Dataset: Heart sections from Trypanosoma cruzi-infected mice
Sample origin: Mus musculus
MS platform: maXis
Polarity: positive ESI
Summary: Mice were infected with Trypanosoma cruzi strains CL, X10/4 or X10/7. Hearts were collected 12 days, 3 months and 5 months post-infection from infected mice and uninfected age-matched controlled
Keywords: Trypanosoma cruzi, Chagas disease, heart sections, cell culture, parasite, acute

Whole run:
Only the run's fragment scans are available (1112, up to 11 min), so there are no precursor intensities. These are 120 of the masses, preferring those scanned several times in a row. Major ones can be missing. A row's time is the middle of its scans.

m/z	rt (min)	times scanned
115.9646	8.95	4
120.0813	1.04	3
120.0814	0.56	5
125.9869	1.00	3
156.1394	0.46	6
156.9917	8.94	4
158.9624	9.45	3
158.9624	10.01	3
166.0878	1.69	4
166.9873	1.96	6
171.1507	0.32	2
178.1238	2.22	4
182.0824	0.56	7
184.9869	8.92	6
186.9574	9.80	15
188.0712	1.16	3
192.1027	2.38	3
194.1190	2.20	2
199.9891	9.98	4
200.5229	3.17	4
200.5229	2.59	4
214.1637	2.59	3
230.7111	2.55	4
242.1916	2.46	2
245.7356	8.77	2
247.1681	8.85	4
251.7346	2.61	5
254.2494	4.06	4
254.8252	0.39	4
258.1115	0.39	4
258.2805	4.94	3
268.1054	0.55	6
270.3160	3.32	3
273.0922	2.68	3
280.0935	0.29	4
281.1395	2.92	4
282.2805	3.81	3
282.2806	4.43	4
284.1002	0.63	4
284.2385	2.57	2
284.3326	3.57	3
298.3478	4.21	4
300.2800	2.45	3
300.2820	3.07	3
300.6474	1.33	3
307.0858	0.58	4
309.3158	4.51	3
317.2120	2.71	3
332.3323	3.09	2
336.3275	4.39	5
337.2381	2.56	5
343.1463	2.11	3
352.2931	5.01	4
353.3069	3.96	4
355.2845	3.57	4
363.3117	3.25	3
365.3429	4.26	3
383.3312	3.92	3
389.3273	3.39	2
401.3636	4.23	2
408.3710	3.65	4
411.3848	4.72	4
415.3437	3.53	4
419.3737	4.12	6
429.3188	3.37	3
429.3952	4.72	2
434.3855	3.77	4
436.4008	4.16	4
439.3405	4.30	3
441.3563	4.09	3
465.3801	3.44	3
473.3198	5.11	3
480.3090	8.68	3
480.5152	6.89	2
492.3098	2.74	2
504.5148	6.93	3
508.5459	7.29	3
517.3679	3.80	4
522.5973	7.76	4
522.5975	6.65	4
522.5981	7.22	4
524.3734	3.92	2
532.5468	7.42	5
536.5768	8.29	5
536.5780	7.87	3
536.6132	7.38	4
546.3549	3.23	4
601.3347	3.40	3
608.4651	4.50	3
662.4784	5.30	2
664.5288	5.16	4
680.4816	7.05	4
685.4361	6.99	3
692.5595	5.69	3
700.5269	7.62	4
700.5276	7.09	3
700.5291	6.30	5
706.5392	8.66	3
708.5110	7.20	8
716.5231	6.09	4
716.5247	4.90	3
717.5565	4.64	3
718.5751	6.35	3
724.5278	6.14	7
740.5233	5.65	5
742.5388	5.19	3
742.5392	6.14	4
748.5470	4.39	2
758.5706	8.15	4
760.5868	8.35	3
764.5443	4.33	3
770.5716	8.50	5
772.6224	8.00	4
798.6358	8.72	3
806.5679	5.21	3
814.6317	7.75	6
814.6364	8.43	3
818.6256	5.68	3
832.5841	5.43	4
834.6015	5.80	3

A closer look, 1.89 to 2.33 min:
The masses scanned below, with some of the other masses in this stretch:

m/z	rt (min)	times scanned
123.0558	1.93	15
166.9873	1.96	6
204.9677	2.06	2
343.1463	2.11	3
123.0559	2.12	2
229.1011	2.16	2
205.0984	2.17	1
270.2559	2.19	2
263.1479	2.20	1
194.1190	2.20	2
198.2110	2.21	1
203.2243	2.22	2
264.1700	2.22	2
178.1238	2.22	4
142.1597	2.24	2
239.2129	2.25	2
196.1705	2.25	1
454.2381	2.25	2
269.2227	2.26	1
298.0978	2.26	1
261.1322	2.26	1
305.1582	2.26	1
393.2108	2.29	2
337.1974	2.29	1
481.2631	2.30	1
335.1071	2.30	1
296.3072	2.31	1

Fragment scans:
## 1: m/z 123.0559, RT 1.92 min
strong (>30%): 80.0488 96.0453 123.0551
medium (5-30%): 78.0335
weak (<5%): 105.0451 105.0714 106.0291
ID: [M+H]+ of C6H6N2O, probably Nicotinamide, NC(=O)c1cccnc1. Estimated probability 0.90. Likely class: Pyridines and derivatives.
Ranked candidates for C6H6N2O [M+H]+:
- 0.90 Nicotinamide, NC(=O)c1cccnc1
- 0.10 something else
Peak formulas, by exact mass:
- 78.0335: C5H4N+ (CH3NO lost)
- 80.0488: C5H6N+ (HNCO lost)
- 96.0453: C5H6NO+ (HCN lost)
- 105.0451: C6H5N2+ (H2O lost)
- 123.0551: C6H7N2O+ precursor

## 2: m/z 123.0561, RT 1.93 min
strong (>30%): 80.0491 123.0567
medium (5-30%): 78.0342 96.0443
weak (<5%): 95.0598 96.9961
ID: [M+H]+ of C6H6N2O, probably Nicotinamide, NC(=O)c1cccnc1. Estimated probability 0.89. Likely class: Pyridines and derivatives.
Ranked candidates for C6H6N2O [M+H]+:
- 0.89 Nicotinamide, NC(=O)c1cccnc1
- 0.11 something else
Peak formulas, by exact mass:
- 78.0342: C5H4N+ (CH3NO lost)
- 80.0491: C5H6N+ (HNCO lost)
- 95.0598: C5H7N2+ (CO lost)
- 96.0443: C5H6NO+ (HCN lost)
- 123.0567: C6H7N2O+ precursor

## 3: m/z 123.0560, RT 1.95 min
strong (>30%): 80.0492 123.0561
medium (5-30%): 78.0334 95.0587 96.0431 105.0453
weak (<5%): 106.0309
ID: [M+H]+ of C6H6N2O, probably Nicotinamide, NC(=O)c1cccnc1. Estimated probability 0.89. Likely class: Pyridines and derivatives.
Ranked candidates for C6H6N2O [M+H]+:
- 0.89 Nicotinamide, NC(=O)c1cccnc1
- 0.11 something else
Peak formulas, by exact mass:
- 78.0334: C5H4N+ (CH3NO lost)
- 80.0492: C5H6N+ (HNCO lost)
- 96.0431: C5H6NO+ (HCN lost)
- 105.0453: C6H5N2+ (H2O lost)
- 123.0561: C6H7N2O+ precursor

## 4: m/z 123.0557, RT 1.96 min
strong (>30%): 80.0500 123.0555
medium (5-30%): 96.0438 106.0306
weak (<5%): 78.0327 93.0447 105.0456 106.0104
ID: [M+H]+ of C6H6N2O, probably Nicotinamide, NC(=O)c1cccnc1. Estimated probability 0.88.
Ranked candidates for C6H6N2O [M+H]+:
- 0.88 Nicotinamide, NC(=O)c1cccnc1
- 0.12 something else
Peak formulas, by exact mass:
- 78.0327: C5H4N+ (CH3NO lost)
- 80.0500: C5H6N+ (HNCO lost)
- 93.0447: C5H5N2+ (CH2O lost)
- 96.0438: C5H6NO+ (HCN lost)
- 105.0456: C6H5N2+ (H2O lost)
- 106.0306: C6H4NO+ (NH3 lost)
- 123.0555: C6H7N2O+ precursor

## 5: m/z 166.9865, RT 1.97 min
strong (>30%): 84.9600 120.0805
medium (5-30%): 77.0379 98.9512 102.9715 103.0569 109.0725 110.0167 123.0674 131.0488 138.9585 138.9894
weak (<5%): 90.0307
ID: Reads as inorganic or metal-containing ion. Estimated probability 0.80.

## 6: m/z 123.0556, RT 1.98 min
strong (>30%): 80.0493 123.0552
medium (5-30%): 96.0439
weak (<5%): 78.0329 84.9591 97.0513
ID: [M+H]+ of C6H6N2O, probably Nicotinamide, NC(=O)c1cccnc1. Estimated probability 0.89. Likely class: Pyridines and derivatives.
Ranked candidates for C6H6N2O [M+H]+:
- 0.89 Nicotinamide, NC(=O)c1cccnc1
- 0.11 something else
Peak formulas, by exact mass:
- 78.0329: C5H4N+ (CH3NO lost)
- 80.0493: C5H6N+ (HNCO lost)
- 96.0439: C5H6NO+ (HCN lost)
- 123.0552: C6H7N2O+ precursor

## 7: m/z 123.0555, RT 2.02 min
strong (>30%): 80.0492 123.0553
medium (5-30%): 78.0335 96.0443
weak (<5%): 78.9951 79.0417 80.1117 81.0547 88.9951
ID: [M+H]+ of C6H6N2O, probably Nicotinamide, NC(=O)c1cccnc1. Estimated probability 0.90. Likely class: Pyridines and derivatives.
Ranked candidates for C6H6N2O [M+H]+:
- 0.90 Nicotinamide, NC(=O)c1cccnc1
- 0.10 something else
Peak formulas, by exact mass:
- 78.0335: C5H4N+ (CH3NO lost)
- 80.0492: C5H6N+ (HNCO lost)
- 96.0443: C5H6NO+ (HCN lost)
- 123.0553: C6H7N2O+ precursor

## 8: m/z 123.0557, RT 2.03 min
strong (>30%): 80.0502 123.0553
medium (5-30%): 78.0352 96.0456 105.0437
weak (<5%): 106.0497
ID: [M+H]+ of C6H6N2O, probably Nicotinamide, NC(=O)c1cccnc1. Estimated probability 0.89. Likely class: Pyridines and derivatives.
Ranked candidates for C6H6N2O [M+H]+:
- 0.89 Nicotinamide, NC(=O)c1cccnc1
- 0.11 something else
Peak formulas, by exact mass:
- 78.0352: C5H4N+ (CH3NO lost)
- 80.0502: C5H6N+ (HNCO lost)
- 96.0456: C5H6NO+ (HCN lost)
- 105.0437: C6H5N2+ (H2O lost)
- 123.0553: C6H7N2O+ precursor

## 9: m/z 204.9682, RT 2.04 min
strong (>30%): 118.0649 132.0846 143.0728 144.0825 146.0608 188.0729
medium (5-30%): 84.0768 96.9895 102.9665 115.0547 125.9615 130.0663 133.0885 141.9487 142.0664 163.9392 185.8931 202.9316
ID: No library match. No formula scored well.

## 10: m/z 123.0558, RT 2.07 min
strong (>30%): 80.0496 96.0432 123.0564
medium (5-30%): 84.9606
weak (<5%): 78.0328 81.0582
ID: [M+H]+ of C6H6N2O, probably Nicotinamide, NC(=O)c1cccnc1. Estimated probability 0.89. Likely class: Pyridines and derivatives.
Ranked candidates for C6H6N2O [M+H]+:
- 0.89 Nicotinamide, NC(=O)c1cccnc1
- 0.11 something else
Peak formulas, by exact mass:
- 80.0496: C5H6N+ (HNCO lost)
- 96.0432: C5H6NO+ (HCN lost)
- 123.0564: C6H7N2O+ precursor

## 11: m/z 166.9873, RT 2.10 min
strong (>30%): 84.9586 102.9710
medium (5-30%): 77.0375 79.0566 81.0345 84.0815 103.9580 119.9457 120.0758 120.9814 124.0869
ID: Reads as inorganic or metal-containing ion. Estimated probability 0.80.

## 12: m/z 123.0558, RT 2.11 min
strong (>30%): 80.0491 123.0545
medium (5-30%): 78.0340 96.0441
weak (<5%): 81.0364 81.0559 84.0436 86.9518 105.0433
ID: [M+H]+ of C6H6N2O, probably Nicotinamide, NC(=O)c1cccnc1. Estimated probability 0.89. Likely class: Pyridines and derivatives.
Ranked candidates for C6H6N2O [M+H]+:
- 0.89 Nicotinamide, NC(=O)c1cccnc1
- 0.11 something else
Peak formulas, by exact mass:
- 78.0340: C5H4N+ (CH3NO lost)
- 80.0491: C5H6N+ (HNCO lost)
- 84.0436: C4H6NO+ (C2HN lost)
- 96.0441: C5H6NO+ (HCN lost)
- 123.0545: C6H7N2O+ precursor

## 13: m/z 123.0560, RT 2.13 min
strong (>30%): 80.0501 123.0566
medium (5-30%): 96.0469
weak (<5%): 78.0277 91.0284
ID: [M+H]+ of C6H6N2O, probably Nicotinamide, NC(=O)c1cccnc1. Estimated probability 0.87. Likely class: Pyridines and derivatives.
Ranked candidates for C6H6N2O [M+H]+:
- 0.87 Nicotinamide, NC(=O)c1cccnc1
- 0.13 something else
Peak formulas, by exact mass:
- 80.0501: C5H6N+ (HNCO lost)
- 123.0566: C6H7N2O+ precursor

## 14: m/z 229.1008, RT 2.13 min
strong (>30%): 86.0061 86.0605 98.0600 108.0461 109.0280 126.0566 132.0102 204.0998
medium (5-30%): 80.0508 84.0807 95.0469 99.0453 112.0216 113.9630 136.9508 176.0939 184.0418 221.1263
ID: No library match. No formula scored well. Precursor loses C2H7N to 184.0418. Small ions: 126.0566 C6H8NO2+, 86.0605 C4H8NO+, 84.0807 C5H10N+, 80.0508 C5H6N+. Often a marker: 84.0807 (lysine or pipecolate immonium); isomers are possible.

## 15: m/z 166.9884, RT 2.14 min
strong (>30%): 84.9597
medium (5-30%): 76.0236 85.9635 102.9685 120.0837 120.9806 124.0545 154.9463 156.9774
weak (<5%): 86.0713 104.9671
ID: Reads as inorganic or metal-containing ion. Estimated probability 0.80.

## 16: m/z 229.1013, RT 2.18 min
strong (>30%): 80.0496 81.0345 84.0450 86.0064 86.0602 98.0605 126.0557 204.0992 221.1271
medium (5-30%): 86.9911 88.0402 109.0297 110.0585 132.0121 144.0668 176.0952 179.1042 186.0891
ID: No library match. No formula scored well. Small ions: 88.0402 C3H6NO2+, 86.0602 C4H8NO+, 84.0450 C4H6NO+. Often a marker: 84.0450 (glutamate or glutamine fragment); isomers are possible.

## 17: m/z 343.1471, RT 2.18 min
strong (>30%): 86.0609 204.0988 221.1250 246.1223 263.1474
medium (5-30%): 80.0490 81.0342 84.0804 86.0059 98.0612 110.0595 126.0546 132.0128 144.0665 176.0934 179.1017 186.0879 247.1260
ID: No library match. No formula scored well. Small ions: 86.0609 C4H8NO+, 84.0804 C5H10N+.

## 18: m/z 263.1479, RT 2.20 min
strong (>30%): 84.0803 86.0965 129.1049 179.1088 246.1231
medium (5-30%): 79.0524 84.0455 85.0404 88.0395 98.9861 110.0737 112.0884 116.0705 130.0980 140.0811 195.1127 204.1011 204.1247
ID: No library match. No formula scored well. Precursor loses NH3 to 246.1231. Small ions: 116.0705 C5H10NO2+, 88.0395 C3H6NO2+, 86.0965 C5H12N+, 85.0404 C3H5N2O+, 84.0803 C5H10N+, 84.0455 C4H6NO+. Often a marker: 86.0965 (leucine or isoleucine immonium), 84.0803 (lysine or pipecolate immonium); isomers are possible.

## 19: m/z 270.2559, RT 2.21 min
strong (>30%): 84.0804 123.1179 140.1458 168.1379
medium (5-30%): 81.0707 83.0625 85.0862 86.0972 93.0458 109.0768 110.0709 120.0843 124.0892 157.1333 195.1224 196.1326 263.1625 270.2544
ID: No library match. No formula scored well. Small ions: 123.1179 C9H15+, 86.0972 C5H12N+, 84.0804 C5H10N+, 81.0707 C6H9+. Often a marker: 84.0804 (lysine or pipecolate immonium); isomers are possible.

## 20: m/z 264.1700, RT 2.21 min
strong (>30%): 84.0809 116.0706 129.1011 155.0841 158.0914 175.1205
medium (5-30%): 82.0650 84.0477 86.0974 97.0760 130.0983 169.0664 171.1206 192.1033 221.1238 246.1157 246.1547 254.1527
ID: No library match. No formula scored well. Small ions: 116.0706 C5H10NO2+, 86.0974 C5H12N+, 84.0809 C5H10N+. Often a marker: 86.0974 (leucine or isoleucine immonium), 84.0809 (lysine or pipecolate immonium); isomers are possible.

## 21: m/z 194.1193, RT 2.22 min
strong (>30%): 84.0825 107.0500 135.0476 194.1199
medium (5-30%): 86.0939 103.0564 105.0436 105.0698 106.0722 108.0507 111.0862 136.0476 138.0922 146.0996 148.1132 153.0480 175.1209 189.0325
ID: Tentative composition C11H16NO2+. Estimated probability 0.76.
Peak formulas, by exact mass:
- 84.0825: C5H10N+ (C6H6O2 lost)
- 105.0698: C8H9+ (C3H7NO2 lost)
- 107.0500: C7H7O+ (C4H9NO lost)
- 138.0922: C8H12NO+ (C3H4O lost)
- 148.1132: C10H14N+ (CH2O2 lost)
- 194.1199: C11H16NO2+ precursor

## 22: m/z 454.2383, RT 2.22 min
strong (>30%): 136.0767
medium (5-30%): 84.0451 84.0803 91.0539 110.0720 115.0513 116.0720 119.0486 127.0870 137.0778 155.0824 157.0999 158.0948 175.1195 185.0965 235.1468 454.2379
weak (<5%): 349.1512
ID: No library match. No formula scored well. Small ions: 116.0720 C5H10NO2+, 84.0803 C5H10N+, 84.0451 C4H6NO+.

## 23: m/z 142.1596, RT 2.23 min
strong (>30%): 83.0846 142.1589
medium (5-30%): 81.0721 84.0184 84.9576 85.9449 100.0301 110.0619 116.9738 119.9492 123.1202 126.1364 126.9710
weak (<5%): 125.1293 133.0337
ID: Tentative composition C9H20N+.

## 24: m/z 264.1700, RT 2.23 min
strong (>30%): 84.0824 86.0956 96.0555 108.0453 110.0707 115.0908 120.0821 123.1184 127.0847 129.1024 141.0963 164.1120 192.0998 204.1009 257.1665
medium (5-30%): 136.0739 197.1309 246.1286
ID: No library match. Ranked ion formulas (unconfirmed): C14H22N3O2+, score 0.09. Small ions: 123.1184 C9H15+, 86.0956 C5H12N+, 84.0824 C5H10N+. Often a marker: 86.0956 (leucine or isoleucine immonium), 84.0824 (lysine or pipecolate immonium); isomers are possible.

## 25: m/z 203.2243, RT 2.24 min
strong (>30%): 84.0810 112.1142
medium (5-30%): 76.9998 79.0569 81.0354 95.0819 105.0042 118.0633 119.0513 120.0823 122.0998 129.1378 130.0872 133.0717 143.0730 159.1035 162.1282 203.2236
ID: [M+H]+ of C10H26N4, probably Spermine, NCCCNCCCCNCCCN. Estimated probability 0.83. Likely class: Organonitrogen compounds. A better scan would help confirm this.
Ranked candidates for C10H26N4 [M+H]+:
- 0.83 Spermine, NCCCNCCCCNCCCN
- 0.17 something else
Peak formulas, by exact mass:
- 84.0810: C5H10N+
- 129.1378: C7H17N2+ from *CCCCNCCCN
- 203.2236: C10H27N4+ precursor

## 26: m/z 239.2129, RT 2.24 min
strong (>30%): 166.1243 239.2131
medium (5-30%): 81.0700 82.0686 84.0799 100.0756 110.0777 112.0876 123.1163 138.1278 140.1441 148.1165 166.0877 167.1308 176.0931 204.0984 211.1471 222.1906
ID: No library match. Ranked ion formulas (unconfirmed): C14H27N2O+, score 0.41. Small ions: 140.1441 C9H18N+, 84.0799 C5H10N+. Often a marker: 84.0799 (lysine or pipecolate immonium); isomers are possible.

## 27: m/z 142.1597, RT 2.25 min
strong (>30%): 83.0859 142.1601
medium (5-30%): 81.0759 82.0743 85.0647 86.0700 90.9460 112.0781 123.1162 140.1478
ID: Tentative composition C9H20N+.

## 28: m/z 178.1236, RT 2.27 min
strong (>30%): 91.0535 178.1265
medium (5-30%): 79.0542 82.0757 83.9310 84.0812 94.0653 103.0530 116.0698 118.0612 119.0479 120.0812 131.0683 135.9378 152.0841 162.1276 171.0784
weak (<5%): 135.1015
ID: C11H16NO+; most likely C11H15NO as [M+H]+. No structure assigned. Estimated probability 0.89.
Peak formulas, by exact mass:
- 79.0542: C6H7+ (C5H9NO lost)
- 84.0812: C5H10N+ (C6H6O lost)
- 91.0535: C7H7+ (C4H9NO lost)
- 94.0653: C6H8N+ (C5H8O lost)
- 103.0530: C8H7+ (C3H9NO lost)
- 119.0479: C8H7O+ (C3H9N lost)
- 120.0812: C8H10N+ (C3H6O lost)

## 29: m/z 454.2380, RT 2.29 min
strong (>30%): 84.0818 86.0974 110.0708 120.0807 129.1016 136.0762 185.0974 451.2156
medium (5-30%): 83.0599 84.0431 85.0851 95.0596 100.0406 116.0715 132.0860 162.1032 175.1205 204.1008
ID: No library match. Ranked ion formulas (unconfirmed): C22H36N3O5S+, score 0.08. Small ions: 116.0715 C5H10NO2+, 100.0406 C4H6NO2+, 86.0974 C5H12N+, 84.0818 C5H10N+. Often a marker: 84.0818 (lysine or pipecolate immonium); isomers are possible.

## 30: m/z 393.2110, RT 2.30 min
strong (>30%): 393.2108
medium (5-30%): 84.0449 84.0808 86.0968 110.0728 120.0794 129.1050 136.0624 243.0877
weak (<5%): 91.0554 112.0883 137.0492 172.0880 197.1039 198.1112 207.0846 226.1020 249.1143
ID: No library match. No formula scored well. Small ions: 91.0554 C7H7+, 86.0968 C5H12N+, 84.0808 C5H10N+, 84.0449 C4H6NO+. Often a marker: 91.0554 (benzyl or tropylium), 86.0968 (leucine or isoleucine immonium), 84.0808 (lysine or pipecolate immonium); isomers are possible.

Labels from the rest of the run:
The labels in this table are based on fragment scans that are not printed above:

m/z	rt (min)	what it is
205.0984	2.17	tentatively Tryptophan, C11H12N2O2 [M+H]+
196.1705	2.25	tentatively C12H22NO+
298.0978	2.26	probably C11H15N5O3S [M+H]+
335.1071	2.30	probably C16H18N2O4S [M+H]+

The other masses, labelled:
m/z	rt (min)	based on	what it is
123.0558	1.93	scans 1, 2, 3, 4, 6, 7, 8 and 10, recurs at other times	likely Nicotinamide, C6H6N2O [M+H]+ (perhaps background, or a peak's tail)
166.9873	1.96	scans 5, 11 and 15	probably an inorganic or metal-containing ion
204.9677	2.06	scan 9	no label
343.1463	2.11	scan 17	no label
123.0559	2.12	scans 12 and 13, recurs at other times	likely Nicotinamide, C6H6N2O [M+H]+ (perhaps background, or a peak's tail)
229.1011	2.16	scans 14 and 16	no label
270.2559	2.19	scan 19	no label
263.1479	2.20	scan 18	no label
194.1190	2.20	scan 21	tentatively C11H16NO2+
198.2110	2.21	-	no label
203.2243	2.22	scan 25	likely Spermine, C10H26N4 [M+H]+
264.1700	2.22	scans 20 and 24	no label
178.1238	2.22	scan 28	probably C11H15NO [M+H]+
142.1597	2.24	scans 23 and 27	tentatively C9H20N+
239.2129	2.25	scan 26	no label
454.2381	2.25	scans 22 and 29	no label
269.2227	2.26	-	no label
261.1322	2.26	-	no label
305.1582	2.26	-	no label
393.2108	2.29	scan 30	no label
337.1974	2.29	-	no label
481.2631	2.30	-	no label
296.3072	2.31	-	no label